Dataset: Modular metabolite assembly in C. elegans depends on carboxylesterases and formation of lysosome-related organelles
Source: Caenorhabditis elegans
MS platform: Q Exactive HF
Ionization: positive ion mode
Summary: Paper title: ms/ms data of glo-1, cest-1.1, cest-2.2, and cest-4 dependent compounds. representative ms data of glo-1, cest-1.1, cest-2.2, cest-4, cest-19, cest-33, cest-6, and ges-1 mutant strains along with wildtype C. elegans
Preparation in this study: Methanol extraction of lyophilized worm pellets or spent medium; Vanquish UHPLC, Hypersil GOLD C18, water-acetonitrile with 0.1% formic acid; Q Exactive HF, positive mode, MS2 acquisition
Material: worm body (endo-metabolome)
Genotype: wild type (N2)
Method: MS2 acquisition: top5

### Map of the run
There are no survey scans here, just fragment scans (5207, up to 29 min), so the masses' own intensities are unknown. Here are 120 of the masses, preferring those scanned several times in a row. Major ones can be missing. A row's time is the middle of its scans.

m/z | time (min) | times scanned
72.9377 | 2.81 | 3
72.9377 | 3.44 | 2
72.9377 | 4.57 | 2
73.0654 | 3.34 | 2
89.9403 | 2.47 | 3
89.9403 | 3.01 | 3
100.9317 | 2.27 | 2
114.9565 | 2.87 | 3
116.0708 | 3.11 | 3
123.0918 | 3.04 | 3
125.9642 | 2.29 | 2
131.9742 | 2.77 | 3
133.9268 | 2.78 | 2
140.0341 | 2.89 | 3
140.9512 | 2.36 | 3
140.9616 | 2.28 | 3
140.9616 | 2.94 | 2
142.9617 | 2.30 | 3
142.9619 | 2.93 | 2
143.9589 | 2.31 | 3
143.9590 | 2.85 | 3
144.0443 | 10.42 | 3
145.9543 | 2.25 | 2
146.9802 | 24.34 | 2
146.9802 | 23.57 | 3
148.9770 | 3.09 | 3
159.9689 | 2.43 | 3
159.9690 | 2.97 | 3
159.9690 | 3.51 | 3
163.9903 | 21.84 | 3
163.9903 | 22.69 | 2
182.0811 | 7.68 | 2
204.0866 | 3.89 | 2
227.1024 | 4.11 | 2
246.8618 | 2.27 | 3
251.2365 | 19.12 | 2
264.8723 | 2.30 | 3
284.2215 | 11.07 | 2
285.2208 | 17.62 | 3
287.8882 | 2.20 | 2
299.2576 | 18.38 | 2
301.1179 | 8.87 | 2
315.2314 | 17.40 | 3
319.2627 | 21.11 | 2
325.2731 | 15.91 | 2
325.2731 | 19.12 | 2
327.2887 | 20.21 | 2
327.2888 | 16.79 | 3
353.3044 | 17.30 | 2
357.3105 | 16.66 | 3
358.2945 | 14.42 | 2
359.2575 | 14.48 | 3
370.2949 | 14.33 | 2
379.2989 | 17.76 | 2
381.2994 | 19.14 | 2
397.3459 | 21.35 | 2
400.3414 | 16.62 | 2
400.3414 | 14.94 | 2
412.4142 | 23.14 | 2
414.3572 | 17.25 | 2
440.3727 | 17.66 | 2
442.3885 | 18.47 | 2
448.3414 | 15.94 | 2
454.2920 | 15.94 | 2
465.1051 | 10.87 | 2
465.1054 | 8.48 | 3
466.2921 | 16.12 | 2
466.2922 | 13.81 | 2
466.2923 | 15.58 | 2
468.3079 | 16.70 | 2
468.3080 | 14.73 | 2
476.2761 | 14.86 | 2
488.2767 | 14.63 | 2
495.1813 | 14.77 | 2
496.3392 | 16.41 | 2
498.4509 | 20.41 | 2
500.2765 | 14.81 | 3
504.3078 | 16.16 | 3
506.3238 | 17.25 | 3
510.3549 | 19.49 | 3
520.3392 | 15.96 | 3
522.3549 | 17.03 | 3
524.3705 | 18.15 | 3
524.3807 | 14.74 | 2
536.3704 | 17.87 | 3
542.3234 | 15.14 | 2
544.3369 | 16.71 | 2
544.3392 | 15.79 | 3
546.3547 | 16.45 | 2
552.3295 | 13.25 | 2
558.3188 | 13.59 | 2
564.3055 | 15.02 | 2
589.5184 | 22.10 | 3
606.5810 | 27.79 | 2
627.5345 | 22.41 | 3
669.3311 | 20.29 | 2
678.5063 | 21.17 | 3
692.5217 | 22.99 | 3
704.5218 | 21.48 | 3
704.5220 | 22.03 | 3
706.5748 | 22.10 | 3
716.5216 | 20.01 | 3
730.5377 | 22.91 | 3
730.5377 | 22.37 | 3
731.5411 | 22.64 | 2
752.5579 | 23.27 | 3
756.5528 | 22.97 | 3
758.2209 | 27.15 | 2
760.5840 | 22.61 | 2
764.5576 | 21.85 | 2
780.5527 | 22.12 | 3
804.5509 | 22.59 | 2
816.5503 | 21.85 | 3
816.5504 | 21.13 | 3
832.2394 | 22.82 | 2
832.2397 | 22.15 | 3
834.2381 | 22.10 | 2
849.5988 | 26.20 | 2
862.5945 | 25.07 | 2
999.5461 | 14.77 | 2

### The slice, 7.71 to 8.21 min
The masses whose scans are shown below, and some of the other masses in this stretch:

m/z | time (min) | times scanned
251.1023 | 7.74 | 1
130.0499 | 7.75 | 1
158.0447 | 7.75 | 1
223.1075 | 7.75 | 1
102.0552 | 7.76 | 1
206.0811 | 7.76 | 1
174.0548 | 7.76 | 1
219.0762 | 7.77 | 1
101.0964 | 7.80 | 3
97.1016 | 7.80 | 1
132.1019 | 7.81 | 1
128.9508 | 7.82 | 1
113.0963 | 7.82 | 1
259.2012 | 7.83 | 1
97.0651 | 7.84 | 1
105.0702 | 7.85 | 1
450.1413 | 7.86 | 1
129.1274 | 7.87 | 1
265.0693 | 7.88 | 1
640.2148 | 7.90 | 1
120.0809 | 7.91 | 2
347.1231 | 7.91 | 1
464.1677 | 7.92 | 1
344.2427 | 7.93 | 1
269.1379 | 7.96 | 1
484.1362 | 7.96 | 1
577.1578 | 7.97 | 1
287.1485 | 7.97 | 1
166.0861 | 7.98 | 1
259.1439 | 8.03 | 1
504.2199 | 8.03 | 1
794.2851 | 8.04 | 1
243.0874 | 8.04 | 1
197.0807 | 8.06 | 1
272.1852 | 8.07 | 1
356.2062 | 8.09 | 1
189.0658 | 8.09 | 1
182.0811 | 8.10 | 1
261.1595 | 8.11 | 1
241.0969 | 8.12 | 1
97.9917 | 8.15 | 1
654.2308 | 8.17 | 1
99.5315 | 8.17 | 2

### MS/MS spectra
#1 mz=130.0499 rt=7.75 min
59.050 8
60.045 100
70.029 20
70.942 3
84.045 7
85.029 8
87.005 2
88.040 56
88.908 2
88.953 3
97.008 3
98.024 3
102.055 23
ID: The ion is C5H8NO3+. May be an in-source fragment. (p = 1.00).
Annotated peaks:
- m/z 59.050 C3H7O+ (C2HNO2 lost)
- m/z 60.045 C2H6NO+ (C3H2O2 lost)
- m/z 70.029 C3H4NO+ (C2H4O2 lost)
- m/z 84.045 C4H6NO+ (CH2O2 lost)
- m/z 85.029 C4H5O2+ (CH3NO lost)
- m/z 88.040 C3H6NO2+ (C2H2O lost)
- m/z 102.055 C4H8NO2+ (CO lost)

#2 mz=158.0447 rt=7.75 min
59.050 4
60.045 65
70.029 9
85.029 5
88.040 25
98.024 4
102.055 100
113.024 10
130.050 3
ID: The ion is C6H8NO4+. (p = 0.99).
Annotated peaks:
- m/z 60.045 C2H6NO+ (C4H2O3 lost)
- m/z 70.029 C3H4NO+ (C3H4O3 lost)
- m/z 85.029 C4H5O2+ (C2H3NO2 lost)
- m/z 88.040 C3H6NO2+ (C3H2O2 lost)
- m/z 98.024 C4H4NO2+ (C2H4O2 lost)
- m/z 102.055 C4H8NO2+ (C2O2 lost)
- m/z 113.024 C5H5O3+ (CH3NO lost)

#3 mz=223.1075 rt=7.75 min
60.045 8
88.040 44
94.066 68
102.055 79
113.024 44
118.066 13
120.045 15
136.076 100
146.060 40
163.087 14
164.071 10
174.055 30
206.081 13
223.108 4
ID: Likely formula C11H14N2O3 ([M+H]+, ion C11H15N2O3+). (p = 0.97).
Structure candidates for C11H14N2O3 [M+H]+, most likely first:
- methyl 2-amino-4-(2-aminophenyl)-4-oxobutanoate, COC(=O)C(N)CC(=O)c1ccccc1N (in silico), p=0.22
- something else, p=0.78
Annotated peaks:
- m/z 60.045 C2H6NO+
- m/z 88.040 C3H6NO2+
- m/z 94.066 C6H8N+
- m/z 102.055 C4H8NO2+
- m/z 113.024 C5H5O3+
- m/z 118.066 C8H8N+
- m/z 120.045 C7H6NO+
- m/z 136.076 C8H10NO+ (C3H5NO2 lost)
- m/z 146.060 C9H8NO+ (C2H7NO2 lost)
- m/z 163.087 C9H11N2O+ (C2H4O2 lost)
- m/z 164.071 C9H10NO2+ (C2H5NO lost)
- m/z 174.055 C10H8NO2+
- m/z 206.081 C11H12NO3+ (NH3 lost)
- m/z 223.108 C11H15N2O3+ (precursor)

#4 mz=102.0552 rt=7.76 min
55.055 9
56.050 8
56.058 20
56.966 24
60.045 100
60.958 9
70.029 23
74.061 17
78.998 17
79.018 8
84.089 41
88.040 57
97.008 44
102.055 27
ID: The ion is C4H8NO2+. May be an in-source fragment. (p = 0.97).
Annotated peaks:
- m/z 56.050 C3H6N+ (CH2O2 lost)
- m/z 60.045 C2H6NO+ (C2H2O lost)
- m/z 70.029 C3H4NO+ (CH4O lost)
- m/z 74.061 C3H8NO+ (CO lost)
- m/z 88.040 C3H6NO2+ (CH2 lost)
- m/z 102.055 C4H8NO2+ (precursor)

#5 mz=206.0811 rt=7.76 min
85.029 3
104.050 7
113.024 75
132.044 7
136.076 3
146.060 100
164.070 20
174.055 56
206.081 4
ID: Appears at about the same time as scan 3, and the two masses fit one molecule, C11H14N2O3, as [M+H]+ there and [M+H-NH3]+ here. That would make the ion C11H12NO3+.
Annotated peaks:
- m/z 104.050 C7H6N+
- m/z 113.024 C5H5O3+ (C6H7N lost)
- m/z 132.044 C8H6NO+ (C3H6O2 lost)
- m/z 146.060 C9H8NO+ (C2H4O2 lost)
- m/z 164.070 C9H10NO2+ (C2H2O lost)
- m/z 174.055 C10H8NO2+ (CH4O lost)
- m/z 206.081 C11H12NO3+ (precursor)

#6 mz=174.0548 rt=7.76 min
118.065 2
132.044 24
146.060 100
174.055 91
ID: The ion is C10H8NO2+. (p = 1.00).
Annotated peaks:
- m/z 132.044 C8H6NO+ (C2H2O lost)
- m/z 146.060 C9H8NO+ (CO lost)
- m/z 174.055 C10H8NO2+ (precursor)

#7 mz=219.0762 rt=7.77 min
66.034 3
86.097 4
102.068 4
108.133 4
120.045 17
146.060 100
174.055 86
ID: Likely formula C11H10N2O3 ([M+H]+, ion C11H11N2O3+). (p = 0.72).
Annotated peaks:
- m/z 120.045 C7H6NO+ (C4H5NO2 lost)
- m/z 146.060 C9H8NO+ (C2H3NO2 lost)
- m/z 174.055 C10H8NO2+ (CH3NO lost)

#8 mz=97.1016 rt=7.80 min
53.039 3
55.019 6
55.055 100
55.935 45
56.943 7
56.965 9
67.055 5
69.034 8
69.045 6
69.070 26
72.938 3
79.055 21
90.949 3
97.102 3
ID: Neutral losses: C2H4 to 69.070, C3H6 to 55.055. Small ions: 69.070 C5H9+, 67.055 C5H7+.

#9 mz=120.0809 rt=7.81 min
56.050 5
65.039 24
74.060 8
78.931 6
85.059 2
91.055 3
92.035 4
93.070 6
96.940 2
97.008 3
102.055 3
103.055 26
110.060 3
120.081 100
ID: Ion formula probably C8H10N+. May be an in-source fragment. (p = 0.77).
Annotated peaks:
- m/z 56.050 C3H6N+ (C5H4 lost)
- m/z 65.039 C5H5+ (C3H5N lost)
- m/z 91.055 C7H7+ (CH3N lost)
- m/z 93.070 C7H9+ (HCN lost)
- m/z 103.055 C8H7+ (NH3 lost)
- m/z 120.081 C8H10N+ (precursor)

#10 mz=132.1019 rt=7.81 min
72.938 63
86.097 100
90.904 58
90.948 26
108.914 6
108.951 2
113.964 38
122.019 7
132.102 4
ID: Tentatively Leucine, CC(C)CC(N)C(=O)O or a related isomer (C6H13NO2, [M+H]+). Much of the strong signal is not assigned to this ion.

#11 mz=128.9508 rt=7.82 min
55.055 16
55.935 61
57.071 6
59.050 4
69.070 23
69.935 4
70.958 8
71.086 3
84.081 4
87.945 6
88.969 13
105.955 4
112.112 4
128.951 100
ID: Reads as inorganic or metal-containing ion. A better scan would help confirm this. (p = 0.78)

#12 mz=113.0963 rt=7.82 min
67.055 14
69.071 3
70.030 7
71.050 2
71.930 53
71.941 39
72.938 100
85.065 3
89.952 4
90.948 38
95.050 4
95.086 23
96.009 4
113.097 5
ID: Ion formula probably C7H13O+. Much of the strong signal is not assigned to this ion.

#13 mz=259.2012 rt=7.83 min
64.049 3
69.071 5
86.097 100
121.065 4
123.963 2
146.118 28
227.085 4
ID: Likely formula C13H26N2O3 ([M+H]+, ion C13H27N2O3+). (p = 0.97).
Annotated peaks:
- m/z 69.071 C5H9+
- m/z 86.097 C5H12N+
- m/z 121.065 C8H9O+
- m/z 146.118 C7H16NO2+

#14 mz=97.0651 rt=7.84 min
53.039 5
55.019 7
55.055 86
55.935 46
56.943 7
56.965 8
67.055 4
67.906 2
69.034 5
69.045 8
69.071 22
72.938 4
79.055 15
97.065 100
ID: Ion formula probably C6H9O+. (p = 0.81).
Annotated peaks:
- m/z 53.039 C4H5+ (C2H4O lost)
- m/z 55.019 C3H3O+ (C3H6 lost)
- m/z 55.055 C4H7+ (C2H2O lost)
- m/z 67.055 C5H7+ (CH2O lost)
- m/z 69.034 C4H5O+ (C2H4 lost)
- m/z 69.071 C5H9+ (CO lost)
- m/z 79.055 C6H7+ (H2O lost)
- m/z 97.065 C6H9O+ (precursor)

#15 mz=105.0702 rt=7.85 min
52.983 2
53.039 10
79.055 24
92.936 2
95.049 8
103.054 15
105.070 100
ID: The ion is C8H9+. (p = 1.00).
Annotated peaks:
- m/z 53.039 C4H5+ (C4H4 lost)
- m/z 79.055 C6H7+ (C2H2 lost)
- m/z 105.070 C8H9+ (precursor)

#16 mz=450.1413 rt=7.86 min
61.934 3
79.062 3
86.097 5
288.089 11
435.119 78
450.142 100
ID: Neutral losses: C6H10O5 to 288.089. Small ions: 86.097 C5H12N+.

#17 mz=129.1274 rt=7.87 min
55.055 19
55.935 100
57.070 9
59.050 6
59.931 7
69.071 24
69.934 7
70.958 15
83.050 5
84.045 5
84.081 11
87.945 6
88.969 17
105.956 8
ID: Small ions: 84.081 C5H10N+, 69.071 C5H9+, 59.050 C3H7O+, 57.070 C4H9+, 55.055 C4H7+.

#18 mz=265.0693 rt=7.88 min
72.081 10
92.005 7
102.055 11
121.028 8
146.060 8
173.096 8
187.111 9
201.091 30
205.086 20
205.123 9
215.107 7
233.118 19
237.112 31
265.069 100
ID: Small ions: 102.055 C4H8NO2+, 72.081 C4H10N+.

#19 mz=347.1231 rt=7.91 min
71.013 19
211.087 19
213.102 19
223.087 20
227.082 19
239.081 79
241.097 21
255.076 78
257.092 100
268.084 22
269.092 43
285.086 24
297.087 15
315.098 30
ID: Likely formula C17H18N2O6 ([M+H]+, ion C17H19N2O6+). (p = 0.95).
Annotated peaks:
- m/z 71.013 C3H3O2+
- m/z 211.087 C13H11N2O+
- m/z 213.102 C13H13N2O+
- m/z 223.087 C14H11N2O+
- m/z 227.082 C13H11N2O2+
- m/z 239.081 C14H11N2O2+
- m/z 241.097 C14H13N2O2+
- m/z 255.076 C14H11N2O3+ (C3H8O3 lost)

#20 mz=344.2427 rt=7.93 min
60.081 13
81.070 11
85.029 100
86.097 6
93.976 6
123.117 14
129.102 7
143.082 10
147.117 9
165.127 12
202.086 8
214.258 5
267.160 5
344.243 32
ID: Level 3: CAR 11:1;O | C18H33NO5 | [M+H]+.
Annotated peaks:
- m/z 60.081 C3H10N+
- m/z 81.070 C6H9+
- m/z 85.029 C4H5O2+
- m/z 86.097 C5H12N+
- m/z 123.117 C9H15+
- m/z 147.117 C11H15+
- m/z 267.160 C15H23O4+
- m/z 344.243 C18H34NO5+ (precursor)

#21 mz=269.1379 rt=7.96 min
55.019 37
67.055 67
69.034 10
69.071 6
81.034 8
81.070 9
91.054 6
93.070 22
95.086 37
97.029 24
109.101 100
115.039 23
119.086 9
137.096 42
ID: The ion is C14H21O5+. (p = 0.96).
Annotated peaks:
- m/z 55.019 C3H3O+
- m/z 67.055 C5H7+
- m/z 69.034 C4H5O+
- m/z 69.071 C5H9+
- m/z 81.034 C5H5O+
- m/z 81.070 C6H9+
- m/z 91.054 C7H7+
- m/z 93.070 C7H9+
- m/z 95.086 C7H11+
- m/z 97.029 C5H5O2+
- m/z 109.101 C8H13+
- m/z 115.039 C5H7O3+
- m/z 119.086 C9H11+
- m/z 137.096 C9H13O+

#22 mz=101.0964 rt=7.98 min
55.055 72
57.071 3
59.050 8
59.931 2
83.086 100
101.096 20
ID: Likely formula C6H12O ([M+H]+, ion C6H13O+). (p = 0.74).
Annotated peaks:
- m/z 55.055 C4H7+ (C2H6O lost)
- m/z 59.050 C3H7O+ (C3H6 lost)
- m/z 83.086 C6H11+ (H2O lost)
- m/z 101.096 C6H13O+ (precursor)

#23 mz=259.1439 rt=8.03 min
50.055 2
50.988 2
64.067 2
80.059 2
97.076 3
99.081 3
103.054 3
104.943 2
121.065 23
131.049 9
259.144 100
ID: Likely formula C15H18N2O2 ([M+H]+, ion C15H19N2O2+). (p = 0.84).
Annotated peaks:
- m/z 97.076 C5H9N2+
- m/z 99.081 C6H11O+
- m/z 103.054 C8H7+
- m/z 121.065 C8H9O+
- m/z 131.049 C9H7O+
- m/z 259.144 C15H19N2O2+ (precursor)

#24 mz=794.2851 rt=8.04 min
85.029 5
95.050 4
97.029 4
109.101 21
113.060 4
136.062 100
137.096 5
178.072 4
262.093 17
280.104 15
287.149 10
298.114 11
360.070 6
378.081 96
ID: Small ions: 136.062 C5H6N5+, 109.101 C8H13+. Commonly read as 136.062 (protonated adenine), though other structures fit.

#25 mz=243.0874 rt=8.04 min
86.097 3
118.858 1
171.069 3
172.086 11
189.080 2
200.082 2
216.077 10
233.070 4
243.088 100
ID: Neutral losses: HCN to 216.077, HNCO to 200.082.

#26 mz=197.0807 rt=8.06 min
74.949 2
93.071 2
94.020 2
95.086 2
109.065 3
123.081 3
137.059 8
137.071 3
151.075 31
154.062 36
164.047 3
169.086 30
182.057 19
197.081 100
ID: Likely formula C10H12O4 ([M+H]+, ion C10H13O4+). (p = 0.97).
Structure candidates for C10H12O4 [M+H]+, most likely first:
- 2,6-dimethoxy-3,5-dimethylcyclohexa-2,5-diene-1,4-dione, COC1=C(C)C(=O)C(C)=C(OC)C1=O, p=0.07
- Aurantiogliocladin, COC1=C(OC)C(=O)C(C)=C(C)C1=O, p=0.05
- 4,5-dimethoxy-3,6-dimethylcyclohexa-3,5-diene-1,2-dione, COC1=C(C)C(=O)C(=O)C(C)=C1OC, p=0.04
- something else, p=0.84
Annotated peaks:
- m/z 93.071 C7H9+
- m/z 95.086 C7H11+
- m/z 109.065 C7H9O+ (C3H4O3 lost)
- m/z 123.081 C8H11O+ (C2H2O3 lost)
- m/z 137.059 C8H9O2+ (C2H4O2 lost)
- m/z 151.075 C9H11O2+ (CH2O2 lost)
- m/z 154.062 C8H10O3+•
- m/z 169.086 C9H13O3+ (CO lost)
- m/z 182.057 C9H10O4+•
- m/z 197.081 C10H13O4+ (precursor)

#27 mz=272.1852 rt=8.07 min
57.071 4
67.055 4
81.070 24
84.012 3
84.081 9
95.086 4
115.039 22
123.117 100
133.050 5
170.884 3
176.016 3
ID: The ion is C14H26NO4+. (p = 1.00).
Annotated peaks:
- m/z 67.055 C5H7+
- m/z 81.070 C6H9+
- m/z 84.081 C5H10N+
- m/z 115.039 C5H7O3+
- m/z 123.117 C9H15+
- m/z 133.050 C5H9O4+

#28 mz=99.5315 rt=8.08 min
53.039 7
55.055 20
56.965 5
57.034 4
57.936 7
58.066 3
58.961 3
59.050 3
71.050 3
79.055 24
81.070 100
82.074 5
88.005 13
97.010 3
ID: No confident match or formula.

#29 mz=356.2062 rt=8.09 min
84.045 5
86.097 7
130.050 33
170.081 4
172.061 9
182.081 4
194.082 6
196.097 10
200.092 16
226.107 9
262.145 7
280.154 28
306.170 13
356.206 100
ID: Ion formula probably C18H30NO6+. (p = 0.70).
Annotated peaks:
- m/z 84.045 C4H6NO+
- m/z 86.097 C5H12N+
- m/z 130.050 C5H8NO3+
- m/z 170.081 C8H12NO3+
- m/z 172.061 C7H10NO4+
- m/z 182.081 C9H12NO3+
- m/z 194.082 C10H12NO3+
- m/z 196.097 C10H14NO3+
- m/z 200.092 C9H14NO4+
- m/z 262.145 C15H20NO3+
- m/z 356.206 C18H30NO6+ (precursor)

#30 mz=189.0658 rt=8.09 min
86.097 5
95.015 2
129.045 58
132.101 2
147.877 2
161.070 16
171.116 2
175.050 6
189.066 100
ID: Neutral losses: C2H4O2 to 129.045. Tentative formulas, best first: C10H9N2O2+ 0.84. If C10H9N2O2+: fragments: 175.050 C9H7N2O2+, 129.045 C8H5N2+.

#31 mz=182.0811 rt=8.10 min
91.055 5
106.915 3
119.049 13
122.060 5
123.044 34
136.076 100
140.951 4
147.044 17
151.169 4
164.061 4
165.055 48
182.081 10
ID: Tyrosine, C9H11NO3, [M+H]+, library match (level 2). SMILES NC(Cc1ccc(O)cc1)C(=O)O.
Annotated peaks:
- m/z 91.055 C7H7+ (C2H5NO3 lost)
- m/z 119.049 C8H7O+ (CH5NO2 lost)
- m/z 123.044 C7H7O2+ (C2H5NO lost)
- m/z 136.076 C8H10NO+ (CH2O2 lost)
- m/z 147.044 C9H7O2+ (H2O + NH3 lost)
- m/z 165.055 C9H9O3+ (NH3 lost)
- m/z 182.081 C9H12NO3+ (precursor)

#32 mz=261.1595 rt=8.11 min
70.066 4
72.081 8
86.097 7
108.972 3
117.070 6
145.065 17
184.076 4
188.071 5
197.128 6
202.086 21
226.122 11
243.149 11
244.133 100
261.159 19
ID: Likely formula C15H20N2O2 ([M+H]+, ion C15H21N2O2+).

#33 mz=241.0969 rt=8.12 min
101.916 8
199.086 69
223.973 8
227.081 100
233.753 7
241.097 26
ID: [M+H]+ of C14H12N2O2; best candidate, uncertain: COC(=O)c1cc2c([nH]c3ccccc32)c(C)n1. (p = 0.58).
Structure candidates for C14H12N2O2 [M+H]+, most likely first:
- COC(=O)c1cc2c([nH]c3ccccc32)c(C)n1, p=0.58
- (1-methyl-9H-pyrido[3,4-b]indol-3-yl) acetate, CC(=O)Oc1cc2c([nH]c3ccccc32)c(C)n1, p=0.11
- methyl 1-methyl-5H-pyrido[4,3-b]indole-3-carboxylate, COC(=O)c1cc2[nH]c3ccccc3c2c(C)n1, p=0.09
- something else, p=0.22
Annotated peaks:
- m/z 199.086 C12H11N2O+ (C2H2O lost)
- m/z 227.081 C13H11N2O2+ (CH2 lost)
- m/z 241.097 C14H13N2O2+ (precursor)

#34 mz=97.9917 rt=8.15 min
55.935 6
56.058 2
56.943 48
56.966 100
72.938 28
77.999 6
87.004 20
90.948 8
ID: Reads as inorganic or metal-containing ion. (p = 0.80)

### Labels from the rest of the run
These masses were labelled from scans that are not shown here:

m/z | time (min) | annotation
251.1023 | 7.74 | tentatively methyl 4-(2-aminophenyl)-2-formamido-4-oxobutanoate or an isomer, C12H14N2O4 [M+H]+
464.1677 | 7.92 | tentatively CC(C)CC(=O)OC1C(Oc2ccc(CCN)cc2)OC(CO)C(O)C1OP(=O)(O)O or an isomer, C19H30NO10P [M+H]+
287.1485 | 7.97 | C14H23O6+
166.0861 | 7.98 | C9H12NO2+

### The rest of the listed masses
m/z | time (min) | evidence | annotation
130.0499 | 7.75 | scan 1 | C5H8NO3+
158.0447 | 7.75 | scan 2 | C6H8NO4+
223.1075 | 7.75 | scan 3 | probably C11H14N2O3 [M+H]+
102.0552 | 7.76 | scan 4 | probably C4H8NO2+
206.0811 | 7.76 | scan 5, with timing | probably [M+H-NH3]+ of the molecule that gives 223.1075 (C11H14N2O3)
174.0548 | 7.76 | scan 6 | C10H8NO2+
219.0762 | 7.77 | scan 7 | probably C11H10N2O3 [M+H]+
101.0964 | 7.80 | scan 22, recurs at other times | probably C6H12O [M+H]+ (perhaps background, or a peak's tail)
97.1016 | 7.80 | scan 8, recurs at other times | not assigned (perhaps background, or a peak's tail)
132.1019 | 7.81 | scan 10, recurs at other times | tentatively Leucine or an isomer, C6H13NO2 [M+H]+ (the spectrum may be mixed) (perhaps background, or a peak's tail)
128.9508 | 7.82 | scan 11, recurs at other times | probably an inorganic or metal-containing ion (perhaps background, or a peak's tail)
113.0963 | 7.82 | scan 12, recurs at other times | tentatively C7H13O+ (the spectrum may be mixed) (perhaps background, or a peak's tail)
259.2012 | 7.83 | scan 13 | probably C13H26N2O3 [M+H]+
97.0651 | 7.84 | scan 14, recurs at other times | tentatively C6H9O+ (perhaps background, or a peak's tail)
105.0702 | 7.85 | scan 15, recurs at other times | C8H9+ (perhaps background, or a peak's tail)
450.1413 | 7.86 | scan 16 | not assigned
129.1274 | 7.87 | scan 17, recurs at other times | not assigned (perhaps background, or a peak's tail)
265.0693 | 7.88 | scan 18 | not assigned
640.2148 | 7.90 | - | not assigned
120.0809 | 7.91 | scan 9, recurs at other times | tentatively C8H10N+ (perhaps background, or a peak's tail)
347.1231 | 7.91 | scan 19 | probably C17H18N2O6 [M+H]+
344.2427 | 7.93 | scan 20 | CAR 11:1;O, C18H33NO5 [M+H]+
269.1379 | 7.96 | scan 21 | C14H21O5+
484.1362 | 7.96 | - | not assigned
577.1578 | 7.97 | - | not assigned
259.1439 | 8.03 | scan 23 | probably C15H18N2O2 [M+H]+
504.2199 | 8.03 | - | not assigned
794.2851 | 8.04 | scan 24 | not assigned
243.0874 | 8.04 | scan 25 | not assigned
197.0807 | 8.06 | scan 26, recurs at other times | probably C10H12O4 [M+H]+ (perhaps background, or a peak's tail)
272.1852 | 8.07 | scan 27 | C14H26NO4+
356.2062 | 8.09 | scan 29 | tentatively C18H30NO6+
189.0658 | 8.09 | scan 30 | not assigned
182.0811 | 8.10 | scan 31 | putatively Tyrosine, C9H11NO3 [M+H]+
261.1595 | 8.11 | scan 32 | probably C15H20N2O2 [M+H]+
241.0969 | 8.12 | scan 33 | tentatively COC(=O)c1cc2c([nH]c3ccccc32)c(C)n1, C14H12N2O2 [M+H]+
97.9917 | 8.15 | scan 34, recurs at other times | probably an inorganic or metal-containing ion (perhaps background, or a peak's tail)
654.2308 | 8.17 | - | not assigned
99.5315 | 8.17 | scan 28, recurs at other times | not assigned (perhaps background, or a peak's tail)

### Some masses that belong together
- At 7.75 min, 2 masses probably come from one molecule, C11H14N2O3: 223.1075 [M+H]+ and 206.0811 [M+H-NH3]+.